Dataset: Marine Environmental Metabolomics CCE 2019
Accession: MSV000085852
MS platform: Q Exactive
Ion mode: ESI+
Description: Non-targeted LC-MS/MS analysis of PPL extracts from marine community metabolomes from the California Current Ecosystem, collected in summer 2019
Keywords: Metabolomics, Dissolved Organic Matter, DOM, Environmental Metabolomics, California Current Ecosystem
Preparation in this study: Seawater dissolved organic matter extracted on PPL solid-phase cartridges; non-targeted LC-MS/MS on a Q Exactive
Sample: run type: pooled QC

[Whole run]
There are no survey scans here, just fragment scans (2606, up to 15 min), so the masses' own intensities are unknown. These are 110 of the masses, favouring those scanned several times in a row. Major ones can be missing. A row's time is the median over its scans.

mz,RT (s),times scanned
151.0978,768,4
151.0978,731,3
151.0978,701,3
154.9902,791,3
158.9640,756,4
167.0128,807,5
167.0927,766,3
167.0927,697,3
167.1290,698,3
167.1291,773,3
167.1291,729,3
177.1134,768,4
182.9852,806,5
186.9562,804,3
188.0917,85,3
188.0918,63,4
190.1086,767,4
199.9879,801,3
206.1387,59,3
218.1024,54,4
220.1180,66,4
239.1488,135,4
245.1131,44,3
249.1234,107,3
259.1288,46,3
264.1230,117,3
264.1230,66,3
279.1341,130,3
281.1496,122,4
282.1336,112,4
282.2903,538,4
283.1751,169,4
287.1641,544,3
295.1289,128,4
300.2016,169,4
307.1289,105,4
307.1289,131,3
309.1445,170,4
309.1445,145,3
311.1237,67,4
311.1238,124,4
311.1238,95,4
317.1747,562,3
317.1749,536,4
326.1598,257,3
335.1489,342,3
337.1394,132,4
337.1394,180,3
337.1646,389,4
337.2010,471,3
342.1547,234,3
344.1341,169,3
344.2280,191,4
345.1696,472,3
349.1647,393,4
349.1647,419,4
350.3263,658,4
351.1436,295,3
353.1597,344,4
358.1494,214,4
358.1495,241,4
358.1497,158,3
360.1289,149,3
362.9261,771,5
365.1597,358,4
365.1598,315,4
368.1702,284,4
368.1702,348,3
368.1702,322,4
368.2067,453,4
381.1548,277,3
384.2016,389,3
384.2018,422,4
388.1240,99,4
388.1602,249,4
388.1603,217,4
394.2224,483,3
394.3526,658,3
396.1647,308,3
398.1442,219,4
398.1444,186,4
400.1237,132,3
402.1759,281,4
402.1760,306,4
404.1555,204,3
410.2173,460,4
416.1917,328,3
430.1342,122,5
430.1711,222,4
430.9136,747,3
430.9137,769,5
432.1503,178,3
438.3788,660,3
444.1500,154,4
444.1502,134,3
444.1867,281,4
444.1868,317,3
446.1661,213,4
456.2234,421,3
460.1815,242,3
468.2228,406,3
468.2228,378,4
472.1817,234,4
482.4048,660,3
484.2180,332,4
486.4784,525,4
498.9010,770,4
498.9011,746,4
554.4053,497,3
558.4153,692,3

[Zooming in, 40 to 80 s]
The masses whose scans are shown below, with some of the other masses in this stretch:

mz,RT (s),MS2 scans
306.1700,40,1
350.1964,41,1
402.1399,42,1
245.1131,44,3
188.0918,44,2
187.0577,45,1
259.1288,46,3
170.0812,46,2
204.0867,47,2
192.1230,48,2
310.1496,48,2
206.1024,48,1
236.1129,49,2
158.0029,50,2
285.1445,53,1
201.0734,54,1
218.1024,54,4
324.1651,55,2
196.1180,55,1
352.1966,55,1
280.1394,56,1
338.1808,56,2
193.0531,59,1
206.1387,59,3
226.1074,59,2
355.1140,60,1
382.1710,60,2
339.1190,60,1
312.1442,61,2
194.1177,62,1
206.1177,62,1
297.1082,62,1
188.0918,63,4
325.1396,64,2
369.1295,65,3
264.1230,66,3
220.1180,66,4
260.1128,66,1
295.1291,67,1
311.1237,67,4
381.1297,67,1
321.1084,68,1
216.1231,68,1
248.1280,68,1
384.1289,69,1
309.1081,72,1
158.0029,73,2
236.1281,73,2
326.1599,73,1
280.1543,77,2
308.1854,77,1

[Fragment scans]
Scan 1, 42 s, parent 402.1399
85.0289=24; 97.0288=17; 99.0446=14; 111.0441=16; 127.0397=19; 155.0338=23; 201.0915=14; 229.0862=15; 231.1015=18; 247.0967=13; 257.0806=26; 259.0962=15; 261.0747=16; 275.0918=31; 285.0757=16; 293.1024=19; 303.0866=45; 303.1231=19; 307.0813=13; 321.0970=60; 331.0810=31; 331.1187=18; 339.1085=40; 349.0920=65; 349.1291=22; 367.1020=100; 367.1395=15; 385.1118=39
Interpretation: Likely formula C17H20O10 ([M+NH4]+, ion C17H24NO10+).
Peak assignments:
m/z 349.0920 C17H17O8+ (loss of 2 H2O + NH3)
m/z 339.1085 C16H19O8+ (loss of CH5NO2)
m/z 321.0970 C16H17O7+
m/z 307.0813 C15H15O7+
m/z 303.0866 C16H15O6+
m/z 293.1024 C15H17O6+
m/z 285.0757 C16H13O5+
m/z 275.0918 C15H15O5+
m/z 247.0967 C14H15O4+
m/z 231.1015 C14H15O3+
m/z 229.0862 C14H13O3+
m/z 201.0915 C13H13O2+
m/z 155.0338 C7H7O4+
m/z 127.0397 C6H7O3+
m/z 111.0441 C6H7O2+
m/z 99.0446 C5H7O2+
m/z 97.0288 C5H5O2+
m/z 85.0289 C4H5O2+

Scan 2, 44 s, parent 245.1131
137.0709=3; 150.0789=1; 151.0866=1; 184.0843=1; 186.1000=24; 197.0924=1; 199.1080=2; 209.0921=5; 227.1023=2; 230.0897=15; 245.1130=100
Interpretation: [M+H]+ of C10H16N2O5, probably Palythine, COC1=C(NCC(=O)O)CC(O)(CO)CC1=N. Likely class: Carboxylic acids and derivatives.
Peak assignments:
m/z 245.1130 precursor
m/z 230.0897 C9H14N2O5+•
m/z 209.0921 C10H13N2O3+ (loss of 2 H2O)
m/z 199.1080 C9H15N2O3+ (loss of CH2O2)
m/z 197.0924 C9H13N2O3+ (loss of CH4O2)
m/z 151.0866 C8H11N2O+ (loss of C2H6O4)
m/z 137.0709 C7H9N2O+
Structure candidates for C10H16N2O5 [M+H]+, most likely first:
Palythine, COC1=C(NCC(=O)O)CC(O)(CO)CC1=N 79%
not listed 21%

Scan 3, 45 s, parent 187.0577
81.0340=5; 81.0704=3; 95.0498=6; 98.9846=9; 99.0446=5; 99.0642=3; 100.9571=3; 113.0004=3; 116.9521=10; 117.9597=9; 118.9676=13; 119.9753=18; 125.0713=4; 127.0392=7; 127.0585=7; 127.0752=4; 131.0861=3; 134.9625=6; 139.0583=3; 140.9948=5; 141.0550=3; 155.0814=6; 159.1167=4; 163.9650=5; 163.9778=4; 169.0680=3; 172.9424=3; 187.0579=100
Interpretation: Ion formula probably C6H12NaO5+.

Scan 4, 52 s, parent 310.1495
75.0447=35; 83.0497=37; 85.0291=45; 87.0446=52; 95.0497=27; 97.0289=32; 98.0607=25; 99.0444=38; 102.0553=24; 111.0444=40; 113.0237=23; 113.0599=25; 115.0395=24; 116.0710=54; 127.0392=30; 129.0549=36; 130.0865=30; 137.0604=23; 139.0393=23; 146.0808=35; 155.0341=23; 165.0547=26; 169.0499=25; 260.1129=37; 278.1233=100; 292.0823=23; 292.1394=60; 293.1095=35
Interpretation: Likely formula C12H23NO8 ([M+H]+, ion C12H24NO8+).
Peak assignments:
m/z 292.1394 C12H22NO7+ (loss of H2O)
m/z 278.1233 C11H20NO7+ (loss of CH4O)
m/z 260.1129 C11H18NO6+
m/z 169.0499 C8H9O4+
m/z 165.0547 C9H9O3+
m/z 155.0341 C7H7O4+
m/z 146.0808 C6H12NO3+
m/z 139.0393 C7H7O3+
m/z 137.0604 C8H9O2+
m/z 130.0865 C6H12NO2+
m/z 129.0549 C6H9O3+
m/z 127.0392 C6H7O3+
m/z 116.0710 C5H10NO2+
m/z 115.0395 C5H7O3+
m/z 113.0599 C6H9O2+
m/z 113.0237 C5H5O3+
m/z 111.0444 C6H7O2+
m/z 102.0553 C4H8NO2+
m/z 99.0444 C5H7O2+
m/z 98.0607 C5H8NO+
m/z 97.0289 C5H5O2+
m/z 95.0497 C6H7O+
m/z 87.0446 C4H7O2+
m/z 85.0291 C4H5O2+
m/z 83.0497 C5H7O+
m/z 75.0447 C3H7O2+

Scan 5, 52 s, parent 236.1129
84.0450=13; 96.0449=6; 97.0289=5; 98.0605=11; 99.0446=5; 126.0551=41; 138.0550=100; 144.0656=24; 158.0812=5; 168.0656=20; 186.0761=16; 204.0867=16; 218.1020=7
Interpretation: Likely Methyl 2-acetamido-2-deoxy-glucopyranoside, COC1OC(CO)C(O)C(O)C1NC(C)=O or a close isomer (C9H17NO6, [M+H]+). Likely class: Organooxygen compounds.
Peak assignments:
m/z 218.1020 C9H16NO5+ (loss of H2O)
m/z 204.0867 C8H14NO5+ (loss of CH4O)
m/z 186.0761 C8H12NO4+
m/z 168.0656 C8H10NO3+
m/z 158.0812 C7H12NO3+ (loss of C2H6O3)
m/z 144.0656 C6H10NO3+ (loss of C3H8O3)
m/z 138.0550 C7H8NO2+
m/z 126.0551 C6H8NO2+
m/z 99.0446 C5H7O2+
m/z 98.0605 C5H8NO+
m/z 97.0289 C5H5O2+
m/z 96.0449 C5H6NO+
m/z 84.0450 C4H6NO+

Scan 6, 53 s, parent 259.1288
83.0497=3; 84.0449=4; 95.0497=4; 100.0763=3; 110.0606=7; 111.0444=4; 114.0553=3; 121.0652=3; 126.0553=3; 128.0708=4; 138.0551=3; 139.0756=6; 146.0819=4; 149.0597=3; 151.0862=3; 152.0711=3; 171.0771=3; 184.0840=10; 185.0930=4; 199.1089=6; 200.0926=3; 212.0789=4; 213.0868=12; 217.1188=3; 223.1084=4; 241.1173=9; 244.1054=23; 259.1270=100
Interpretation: Precursor loses 2 H2O to 223.1084, C2H2O to 217.1188, C2H6O to 213.0868, C2H4O2 to 199.1089. By mass alone: 171.0771 C7H11N2O3+, 152.0711 C8H10NO2+, 146.0819 C6H12NO3+, 138.0551 C7H8NO2+, 128.0708 C6H10NO2+, 126.0553 C6H8NO2+, 121.0652 C8H9O+, 114.0553 C5H8NO2+, 111.0444 C6H7O2+, 110.0606 C6H8NO+, 100.0763 C5H10NO+, 95.0497 C6H7O+, 84.0449 C4H6NO+, 83.0497 C5H7O+. Possible markers: 84.0449 (glutamate or glutamine fragment). No confident formula. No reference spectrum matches.

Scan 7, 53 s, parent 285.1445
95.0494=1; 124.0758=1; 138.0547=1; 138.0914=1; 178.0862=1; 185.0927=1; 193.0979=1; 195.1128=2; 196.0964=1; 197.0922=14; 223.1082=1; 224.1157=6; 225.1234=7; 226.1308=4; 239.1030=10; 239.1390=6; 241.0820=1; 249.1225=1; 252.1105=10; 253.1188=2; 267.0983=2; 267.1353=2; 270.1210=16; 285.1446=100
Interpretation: [M+H]+ of C13H20N2O5, probably Palythene, CC=CNC1=C(OC)C(=NCC(=O)O)CC(O)(CO)C1. Likely class: Carboxylic acids and derivatives.
Peak assignments:
m/z 285.1446 precursor
m/z 270.1210 C12H18N2O5+•
m/z 267.1353 C13H19N2O4+ (loss of H2O)
m/z 253.1188 C12H17N2O4+ (loss of CH4O)
m/z 252.1105 C12H16N2O4+•
m/z 241.0820 C10H13N2O5+ (loss of C3H8)
m/z 239.1390 C12H19N2O3+ (loss of CH2O2)
m/z 239.1030 C11H15N2O4+ (loss of C2H6O)
m/z 225.1234 C11H17N2O3+ (*N=C1CC(O)(CO)CC(NC=CC)=C1OC)
m/z 224.1157 C11H16N2O3+•
m/z 223.1082 C11H15N2O3+ (loss of C2H6O2)
m/z 197.0922 C9H13N2O3+ (loss of C4H8O2)
m/z 195.1128 C10H15N2O2+ (loss of C3H6O3)
m/z 193.0979 C10H13N2O2+ (loss of C3H8O3)
m/z 185.0927 C8H13N2O3+
m/z 178.0862 C10H12NO2+
m/z 138.0914 C8H12NO+
m/z 138.0547 C7H8NO2+
m/z 124.0758 C7H10NO+
m/z 95.0494 C6H7O+
Structure candidates for C13H20N2O5 [M+H]+, most likely first:
Palythene, CC=CNC1=C(OC)C(=NCC(=O)O)CC(O)(CO)C1 75%
not listed 25%

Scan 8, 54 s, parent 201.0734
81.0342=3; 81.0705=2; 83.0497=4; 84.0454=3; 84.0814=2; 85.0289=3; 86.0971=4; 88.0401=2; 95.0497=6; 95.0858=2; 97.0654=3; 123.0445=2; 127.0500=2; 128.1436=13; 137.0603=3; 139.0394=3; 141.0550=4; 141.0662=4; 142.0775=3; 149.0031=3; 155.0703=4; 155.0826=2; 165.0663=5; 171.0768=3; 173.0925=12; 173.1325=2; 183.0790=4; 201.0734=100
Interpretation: By mass alone: 171.0768 C7H11N2O3+, 141.0662 C6H9N2O2+, 127.0500 C5H7N2O2+. No confident formula. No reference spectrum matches.

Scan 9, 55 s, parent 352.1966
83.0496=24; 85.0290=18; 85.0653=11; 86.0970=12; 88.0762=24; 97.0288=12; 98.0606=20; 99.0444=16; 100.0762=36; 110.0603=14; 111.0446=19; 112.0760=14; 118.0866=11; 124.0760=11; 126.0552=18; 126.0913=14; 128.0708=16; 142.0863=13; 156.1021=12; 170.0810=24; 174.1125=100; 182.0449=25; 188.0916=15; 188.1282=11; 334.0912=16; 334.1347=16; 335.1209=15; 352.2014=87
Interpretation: Tentative formulas, best first: C15H30NO8+, score 0.76. If C15H30NO8+: fragment formulas: 188.1282 C9H18NO3+, 188.0916 C8H14NO4+, 182.0449 C8H8NO4+, 174.1125 C8H16NO3+, 170.0810 C8H12NO3+, 156.1021 C8H14NO2+, 111.0446 C6H7O2+, 99.0444 C5H7O2+, 97.0288 C5H5O2+, 85.0653 C5H9O+, 85.0290 C4H5O2+, 83.0496 C5H7O+. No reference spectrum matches.

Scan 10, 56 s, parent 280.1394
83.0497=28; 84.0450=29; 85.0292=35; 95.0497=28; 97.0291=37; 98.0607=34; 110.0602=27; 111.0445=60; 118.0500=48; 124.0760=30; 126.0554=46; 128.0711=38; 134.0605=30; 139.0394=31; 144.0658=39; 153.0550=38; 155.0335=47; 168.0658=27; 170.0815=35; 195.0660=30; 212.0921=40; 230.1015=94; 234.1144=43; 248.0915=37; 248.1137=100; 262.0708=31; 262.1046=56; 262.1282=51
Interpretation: Likely formula C11H21NO7 ([M+H]+, ion C11H22NO7+).
Peak assignments:
m/z 248.1137 C10H18NO6+ (loss of CH4O)
m/z 212.0921 C10H14NO4+
m/z 195.0660 C10H11O4+
m/z 170.0815 C8H12NO3+
m/z 168.0658 C8H10NO3+
m/z 153.0550 C8H9O3+
m/z 144.0658 C6H10NO3+
m/z 139.0394 C7H7O3+
m/z 134.0605 C8H8NO+
m/z 128.0711 C6H10NO2+
m/z 126.0554 C6H8NO2+
m/z 124.0760 C7H10NO+
m/z 118.0500 C4H8NO3+
m/z 111.0445 C6H7O2+
m/z 110.0602 C6H8NO+
m/z 98.0607 C5H8NO+
m/z 97.0291 C5H5O2+
m/z 95.0497 C6H7O+
m/z 85.0292 C4H5O2+
m/z 84.0450 C4H6NO+
m/z 83.0497 C5H7O+

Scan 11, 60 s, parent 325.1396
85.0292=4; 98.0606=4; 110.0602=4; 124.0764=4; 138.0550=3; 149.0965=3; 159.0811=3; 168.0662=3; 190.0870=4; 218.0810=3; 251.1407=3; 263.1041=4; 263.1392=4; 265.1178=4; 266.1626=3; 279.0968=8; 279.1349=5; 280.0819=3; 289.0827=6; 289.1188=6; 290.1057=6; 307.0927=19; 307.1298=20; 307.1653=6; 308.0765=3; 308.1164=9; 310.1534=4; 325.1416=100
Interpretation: Likely formula C15H20N2O6 ([M+H]+, ion C15H21N2O6+).
Peak assignments:
m/z 325.1416 precursor
m/z 307.1298 C15H19N2O5+ (loss of H2O)
m/z 289.1188 C15H17N2O4+ (loss of 2 H2O)
m/z 280.0819 C13H14NO6+ (loss of C2H7N)
m/z 279.1349 C14H19N2O4+ (loss of CH2O2)
m/z 263.1392 C14H19N2O3+ (loss of CH2O3)
m/z 263.1041 C13H15N2O4+ (loss of C2H6O2)
m/z 251.1407 C13H19N2O3+ (loss of C2H2O3)
m/z 218.0810 C12H12NO3+
m/z 190.0870 C11H12NO2+
m/z 168.0662 C8H10NO3+
m/z 159.0811 C11H11O+
m/z 149.0965 C10H13O+
m/z 138.0550 C7H8NO2+
m/z 124.0764 C7H10NO+
m/z 110.0602 C6H8NO+
m/z 98.0606 C5H8NO+
m/z 85.0292 C4H5O2+

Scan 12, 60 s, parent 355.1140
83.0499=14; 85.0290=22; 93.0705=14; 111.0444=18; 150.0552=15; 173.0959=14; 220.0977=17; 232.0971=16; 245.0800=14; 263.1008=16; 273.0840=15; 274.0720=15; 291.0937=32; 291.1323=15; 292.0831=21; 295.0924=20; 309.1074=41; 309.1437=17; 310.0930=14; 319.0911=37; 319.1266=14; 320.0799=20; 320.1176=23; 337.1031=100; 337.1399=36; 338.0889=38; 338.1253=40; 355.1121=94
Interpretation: Likely formula C15H18N2O8 ([M+H]+, ion C15H19N2O8+).
Peak assignments:
m/z 355.1121 precursor
m/z 338.0889 C15H16NO8+ (loss of NH3)
m/z 337.1031 C15H17N2O7+ (loss of H2O)
m/z 310.0930 C14H16NO7+ (loss of CH3NO)
m/z 295.0924 C13H15N2O6+ (loss of C2H4O2)
m/z 292.0831 C14H14NO6+ (loss of CH5NO2)
m/z 274.0720 C14H12NO5+
m/z 232.0971 C13H14NO3+
m/z 220.0977 C12H14NO3+
m/z 173.0959 C12H13O+
m/z 150.0552 C8H8NO2+
m/z 111.0444 C6H7O2+
m/z 93.0705 C7H9+
m/z 85.0290 C4H5O2+
m/z 83.0499 C5H7O+

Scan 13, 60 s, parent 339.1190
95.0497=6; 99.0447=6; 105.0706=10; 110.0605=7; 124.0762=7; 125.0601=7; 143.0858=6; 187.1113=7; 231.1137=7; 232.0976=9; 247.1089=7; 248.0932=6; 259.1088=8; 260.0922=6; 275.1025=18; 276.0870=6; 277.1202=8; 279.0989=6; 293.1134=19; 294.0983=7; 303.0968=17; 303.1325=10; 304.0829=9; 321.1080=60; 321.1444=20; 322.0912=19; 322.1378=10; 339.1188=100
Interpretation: Likely formula C15H18N2O7 ([M+H]+, ion C15H19N2O7+).
Peak assignments:
m/z 339.1188 precursor
m/z 321.1080 C15H17N2O6+ (loss of H2O)
m/z 304.0829 C15H14NO6+ (loss of H2O + NH3)
m/z 294.0983 C14H16NO6+ (loss of CH3NO)
m/z 293.1134 C14H17N2O5+ (loss of CH2O2)
m/z 279.0989 C13H15N2O5+ (loss of C2H4O2)
m/z 276.0870 C14H14NO5+ (loss of CH5NO2)
m/z 275.1025 C14H15N2O4+ (loss of CH2O2 + H2O)
m/z 260.0922 C14H14NO4+ (loss of CH5NO3)
m/z 259.1088 C14H15N2O3+ (loss of CH4O4)
m/z 248.0932 C13H14NO4+ (loss of C2H5NO3)
m/z 247.1089 C13H15N2O3+ (loss of C2H4O4)
m/z 232.0976 C13H14NO3+
m/z 231.1137 C13H15N2O2+
m/z 187.1113 C13H15O+
m/z 143.0858 C11H11+
m/z 125.0601 C7H9O2+
m/z 124.0762 C7H10NO+
m/z 110.0605 C6H8NO+
m/z 105.0706 C8H9+
m/z 99.0447 C5H7O2+
m/z 95.0497 C6H7O+

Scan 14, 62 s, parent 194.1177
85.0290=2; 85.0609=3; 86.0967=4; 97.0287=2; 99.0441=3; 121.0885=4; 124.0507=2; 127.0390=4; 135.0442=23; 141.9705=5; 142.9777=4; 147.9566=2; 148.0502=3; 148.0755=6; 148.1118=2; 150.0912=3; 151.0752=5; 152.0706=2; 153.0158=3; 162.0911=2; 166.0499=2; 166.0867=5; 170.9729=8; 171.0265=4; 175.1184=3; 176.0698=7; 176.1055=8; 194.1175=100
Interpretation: Likely formula C11H15NO2 ([M+H]+, ion C11H16NO2+).
Peak assignments:
m/z 194.1175 precursor
m/z 166.0867 C9H12NO2+ (loss of C2H4)
m/z 162.0911 C10H12NO+ (loss of CH4O)
m/z 152.0706 C8H10NO2+ (loss of C3H6)
m/z 151.0752 C9H11O2+ (loss of C2H5N)
m/z 150.0912 C9H12NO+ (loss of C2H4O)
m/z 148.1118 C10H14N+ (loss of CH2O2)
m/z 148.0755 C9H10NO+ (loss of C2H6O)
m/z 135.0442 C8H7O2+ (loss of C3H9N)
m/z 121.0885 C8H11N+•
m/z 99.0441 C5H7O2+ (loss of C6H9N)
m/z 97.0287 C5H5O2+ (loss of C6H11N)
m/z 86.0967 C5H12N+
m/z 85.0290 C4H5O2+

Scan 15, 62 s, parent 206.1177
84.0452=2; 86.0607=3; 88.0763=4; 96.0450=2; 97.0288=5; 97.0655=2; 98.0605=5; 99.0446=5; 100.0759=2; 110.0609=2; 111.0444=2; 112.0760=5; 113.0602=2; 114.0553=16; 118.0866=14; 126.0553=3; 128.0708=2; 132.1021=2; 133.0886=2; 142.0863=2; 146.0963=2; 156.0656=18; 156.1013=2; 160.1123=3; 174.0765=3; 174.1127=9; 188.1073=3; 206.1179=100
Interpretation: Ion formula probably C12H16NO2+.
Peak assignments:
m/z 206.1179 precursor
m/z 188.1073 C12H14NO+ (loss of H2O)
m/z 160.1123 C11H14N+ (loss of CH2O2)
m/z 146.0963 C10H12N+ (loss of C2H4O2)
m/z 142.0863 C7H12NO2+ (loss of C5H4)
m/z 128.0708 C6H10NO2+ (loss of C6H6)
m/z 126.0553 C6H8NO2+ (loss of C6H8)
m/z 118.0866 C5H12NO2+ (loss of C7H4)
m/z 114.0553 C5H8NO2+ (loss of C7H8)
m/z 113.0602 C6H9O2+ (loss of C6H7N)
m/z 112.0760 C6H10NO+ (loss of C6H6O)
m/z 111.0444 C6H7O2+ (loss of C6H9N)
m/z 110.0609 C6H8NO+ (loss of C6H8O)
m/z 100.0759 C5H10NO+
m/z 99.0446 C5H7O2+
m/z 98.0605 C5H8NO+
m/z 97.0655 C6H9O+
m/z 97.0288 C5H5O2+
m/z 96.0450 C5H6NO+
m/z 88.0763 C4H10NO+
m/z 86.0607 C4H8NO+
m/z 84.0452 C4H6NO+

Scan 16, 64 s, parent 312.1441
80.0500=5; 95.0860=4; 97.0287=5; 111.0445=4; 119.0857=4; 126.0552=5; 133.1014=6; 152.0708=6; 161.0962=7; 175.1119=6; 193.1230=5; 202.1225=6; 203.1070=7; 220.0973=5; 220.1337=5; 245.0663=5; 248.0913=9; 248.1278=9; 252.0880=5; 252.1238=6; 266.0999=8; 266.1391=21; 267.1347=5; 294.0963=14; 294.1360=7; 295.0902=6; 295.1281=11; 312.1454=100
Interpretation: Likely formula C15H21NO6 ([M+H]+, ion C15H22NO6+).
Peak assignments:
m/z 312.1454 precursor
m/z 266.1391 C14H20NO4+ (loss of CH2O2)
m/z 252.1238 C13H18NO4+ (loss of C2H4O2)
m/z 252.0880 C12H14NO5+ (loss of C3H8O)
m/z 220.1337 C13H18NO2+ (loss of C2H4O4)
m/z 220.0973 C12H14NO3+ (loss of C3H8O3)
m/z 203.1070 C13H15O2+
m/z 202.1225 C13H16NO+
m/z 193.1230 C12H17O2+
m/z 175.1119 C12H15O+
m/z 161.0962 C11H13O+
m/z 152.0708 C8H10NO2+
m/z 126.0552 C6H8NO2+
m/z 119.0857 C9H11+
m/z 111.0445 C6H7O2+
m/z 97.0287 C5H5O2+
m/z 95.0860 C7H11+
m/z 80.0500 C5H6N+

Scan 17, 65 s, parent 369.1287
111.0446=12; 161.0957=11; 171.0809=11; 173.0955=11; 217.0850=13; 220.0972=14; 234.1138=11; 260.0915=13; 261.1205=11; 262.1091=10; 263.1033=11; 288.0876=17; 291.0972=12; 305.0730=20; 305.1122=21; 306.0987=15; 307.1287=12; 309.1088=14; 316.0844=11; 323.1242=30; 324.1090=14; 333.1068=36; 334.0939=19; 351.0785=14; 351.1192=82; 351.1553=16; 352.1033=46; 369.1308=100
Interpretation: Ion formula probably C16H21N2O8+. A better scan would help confirm this.
Peak assignments:
m/z 369.1308 precursor
m/z 352.1033 C16H18NO8+ (loss of NH3)
m/z 351.1192 C16H19N2O7+ (loss of H2O)
m/z 334.0939 C16H16NO7+ (loss of H2O + NH3)
m/z 324.1090 C15H18NO7+ (loss of CH3NO)
m/z 323.1242 C15H19N2O6+ (loss of CH2O2)
m/z 309.1088 C14H17N2O6+ (loss of C2H4O2)
m/z 306.0987 C15H16NO6+ (loss of CH5NO2)
m/z 305.1122 C12H19NO8+•
m/z 288.0876 C15H14NO5+
m/z 263.1033 C13H15N2O4+
m/z 262.1091 C14H16NO4+
m/z 234.1138 C13H16NO3+
m/z 220.0972 C12H14NO3+
m/z 171.0809 C12H11O+
m/z 161.0957 C11H13O+
m/z 111.0446 C6H7O2+

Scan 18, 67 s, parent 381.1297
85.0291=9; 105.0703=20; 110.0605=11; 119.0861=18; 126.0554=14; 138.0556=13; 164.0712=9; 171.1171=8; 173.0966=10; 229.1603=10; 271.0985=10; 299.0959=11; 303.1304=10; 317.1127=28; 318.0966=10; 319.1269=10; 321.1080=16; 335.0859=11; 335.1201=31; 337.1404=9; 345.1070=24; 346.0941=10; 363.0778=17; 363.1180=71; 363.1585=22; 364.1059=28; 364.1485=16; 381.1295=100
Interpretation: Ion formula probably C17H21N2O8+.

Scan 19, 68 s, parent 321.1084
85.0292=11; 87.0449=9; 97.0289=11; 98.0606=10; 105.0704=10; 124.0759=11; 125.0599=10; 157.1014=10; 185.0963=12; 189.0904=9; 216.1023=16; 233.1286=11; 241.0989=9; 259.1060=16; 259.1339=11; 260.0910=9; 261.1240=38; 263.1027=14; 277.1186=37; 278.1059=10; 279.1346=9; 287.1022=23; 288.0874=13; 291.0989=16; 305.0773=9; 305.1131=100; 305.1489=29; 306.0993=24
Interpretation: Precursor loses CH2O to 291.0989, CO2 to 277.1186. By mass alone: 157.1014 C12H13+, 125.0599 C7H9O2+, 124.0759 C7H10NO+, 105.0704 C8H9+, 98.0606 C5H8NO+, 97.0289 C5H5O2+, 87.0449 C4H7O2+, 85.0292 C4H5O2+. No confident formula. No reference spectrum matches.

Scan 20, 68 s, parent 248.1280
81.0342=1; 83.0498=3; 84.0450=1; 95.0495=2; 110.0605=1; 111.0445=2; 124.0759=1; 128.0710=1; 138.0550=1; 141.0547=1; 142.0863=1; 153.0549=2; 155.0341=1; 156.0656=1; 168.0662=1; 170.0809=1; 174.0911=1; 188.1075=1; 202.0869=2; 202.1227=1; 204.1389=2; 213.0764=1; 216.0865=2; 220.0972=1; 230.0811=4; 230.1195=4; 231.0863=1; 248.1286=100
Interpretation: The ion is C14H18NO3+.
Peak assignments:
m/z 248.1286 precursor
m/z 220.0972 C12H14NO3+ (loss of C2H4)
m/z 204.1389 C13H18NO+ (loss of CO2)
m/z 202.1227 C13H16NO+ (loss of CH2O2)
m/z 202.0869 C12H12NO2+ (loss of C2H6O)
m/z 188.1075 C12H14NO+ (loss of C2H4O2)
m/z 174.0911 C11H12NO+ (loss of C3H6O2)
m/z 170.0809 C8H12NO3+ (loss of C6H6)
m/z 168.0662 C8H10NO3+ (loss of C6H8)
m/z 156.0656 C7H10NO3+ (loss of C7H8)
m/z 153.0549 C8H9O3+ (loss of C6H9N)
m/z 142.0863 C7H12NO2+
m/z 141.0547 C7H9O3+
m/z 138.0550 C7H8NO2+
m/z 128.0710 C6H10NO2+
m/z 124.0759 C7H10NO+
m/z 111.0445 C6H7O2+
m/z 110.0605 C6H8NO+
m/z 95.0495 C6H7O+
m/z 84.0450 C4H6NO+
m/z 83.0498 C5H7O+
m/z 81.0342 C5H5O+

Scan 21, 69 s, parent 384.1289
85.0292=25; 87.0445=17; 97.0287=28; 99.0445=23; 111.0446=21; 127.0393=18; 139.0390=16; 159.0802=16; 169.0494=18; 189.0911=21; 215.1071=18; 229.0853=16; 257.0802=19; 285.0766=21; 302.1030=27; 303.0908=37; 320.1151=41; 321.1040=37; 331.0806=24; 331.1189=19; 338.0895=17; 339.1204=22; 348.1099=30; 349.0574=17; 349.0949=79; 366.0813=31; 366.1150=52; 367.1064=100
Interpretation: Ion formula probably C17H22NO9+.

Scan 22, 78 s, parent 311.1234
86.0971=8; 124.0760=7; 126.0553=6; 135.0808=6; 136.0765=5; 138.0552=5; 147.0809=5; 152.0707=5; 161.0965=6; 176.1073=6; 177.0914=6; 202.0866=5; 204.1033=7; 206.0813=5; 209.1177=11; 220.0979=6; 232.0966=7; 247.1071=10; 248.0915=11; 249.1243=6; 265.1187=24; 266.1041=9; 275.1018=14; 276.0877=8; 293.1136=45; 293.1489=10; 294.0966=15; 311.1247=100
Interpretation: Likely formula C14H18N2O6 ([M+H]+, ion C14H19N2O6+).
Peak assignments:
m/z 311.1247 precursor
m/z 293.1136 C14H17N2O5+ (loss of H2O)
m/z 276.0877 C14H14NO5+ (loss of H2O + NH3)
m/z 266.1041 C13H16NO5+ (loss of CH3NO)
m/z 265.1187 C13H17N2O4+ (loss of CH2O2)
m/z 249.1243 C13H17N2O3+ (loss of CH2O3)
m/z 232.0966 C13H14NO3+ (loss of CH5NO3)
m/z 220.0979 C12H14NO3+ (loss of C2H5NO3)
m/z 209.1177 C12H17O3+
m/z 206.0813 C11H12NO3+
m/z 204.1033 C12H14NO2+
m/z 202.0866 C12H12NO2+
m/z 177.0914 C11H13O2+
m/z 176.1073 C11H14NO+
m/z 161.0965 C11H13O+
m/z 152.0707 C8H10NO2+
m/z 147.0809 C10H11O+
m/z 138.0552 C7H8NO2+
m/z 136.0765 C8H10NO+
m/z 135.0808 C9H11O+
m/z 126.0553 C6H8NO2+
m/z 124.0760 C7H10NO+
m/z 86.0971 C5H12N+

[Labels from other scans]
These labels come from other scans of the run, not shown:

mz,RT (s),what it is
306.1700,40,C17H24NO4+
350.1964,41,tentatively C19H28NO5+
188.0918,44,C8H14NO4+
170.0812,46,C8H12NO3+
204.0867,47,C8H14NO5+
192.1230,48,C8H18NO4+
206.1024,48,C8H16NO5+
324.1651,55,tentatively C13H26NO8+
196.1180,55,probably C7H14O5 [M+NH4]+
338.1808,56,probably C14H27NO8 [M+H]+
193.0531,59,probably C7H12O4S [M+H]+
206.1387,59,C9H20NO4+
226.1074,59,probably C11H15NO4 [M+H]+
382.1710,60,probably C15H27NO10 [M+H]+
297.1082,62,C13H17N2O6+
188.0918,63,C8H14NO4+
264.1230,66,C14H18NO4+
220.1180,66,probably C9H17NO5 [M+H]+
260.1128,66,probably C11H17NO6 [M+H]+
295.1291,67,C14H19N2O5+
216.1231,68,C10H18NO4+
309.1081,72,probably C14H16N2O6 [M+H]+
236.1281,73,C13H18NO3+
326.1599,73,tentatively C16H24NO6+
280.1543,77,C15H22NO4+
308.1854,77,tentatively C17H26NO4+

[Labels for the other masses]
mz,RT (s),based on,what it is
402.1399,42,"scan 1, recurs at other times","probably C17H20O10 [M+NH4]+ (perhaps background, or a peak's tail)"
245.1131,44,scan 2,"likely Palythine, C10H16N2O5 [M+H]+"
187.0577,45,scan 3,tentatively C6H12NaO5+
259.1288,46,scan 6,unknown
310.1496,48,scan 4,probably C12H23NO8 [M+H]+
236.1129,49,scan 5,"likely Methyl 2-acetamido-2-deoxy-glucopyranoside or an isomer, C9H17NO6 [M+H]+"
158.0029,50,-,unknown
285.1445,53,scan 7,"likely Palythene, C13H20N2O5 [M+H]+"
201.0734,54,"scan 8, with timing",probably [M+Na]+ of the molecule that gives 196.1180 (C7H14O5)
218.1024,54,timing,probably [M+H-H2O]+ of the molecule that gives 236.1129 (likely Methyl 2-acetamido-2-deoxy-glucopyranoside or an isomer)
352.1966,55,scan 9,unknown
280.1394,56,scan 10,probably C11H21NO7 [M+H]+
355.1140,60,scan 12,probably C15H18N2O8 [M+H]+
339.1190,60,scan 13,probably C15H18N2O7 [M+H]+
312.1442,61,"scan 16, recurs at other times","probably C15H21NO6 [M+H]+ (perhaps background, or a peak's tail)"
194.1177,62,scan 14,probably C11H15NO2 [M+H]+
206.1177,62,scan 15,tentatively C12H16NO2+
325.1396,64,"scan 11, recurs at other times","probably C15H20N2O6 [M+H]+ (perhaps background, or a peak's tail)"
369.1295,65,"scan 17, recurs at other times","tentatively C16H21N2O8+ (perhaps background, or a peak's tail)"
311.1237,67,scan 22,probably C14H18N2O6 [M+H]+
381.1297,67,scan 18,tentatively C17H21N2O8+
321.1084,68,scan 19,unknown
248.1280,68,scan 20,C14H18NO3+
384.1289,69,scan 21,tentatively C17H22NO9+
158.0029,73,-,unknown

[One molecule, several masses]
- At 49 s, 2 masses probably come from one molecule, likely Methyl 2-acetamido-2-deoxy-glucopyranoside or an isomer (C9H17NO6): 236.1129 [M+H]+ and 218.1024 [M+H-H2O]+.
- At 55 s, 2 masses probably come from one molecule, C7H14O5: 196.1180 [M+NH4]+ and 201.0734 [M+Na]+.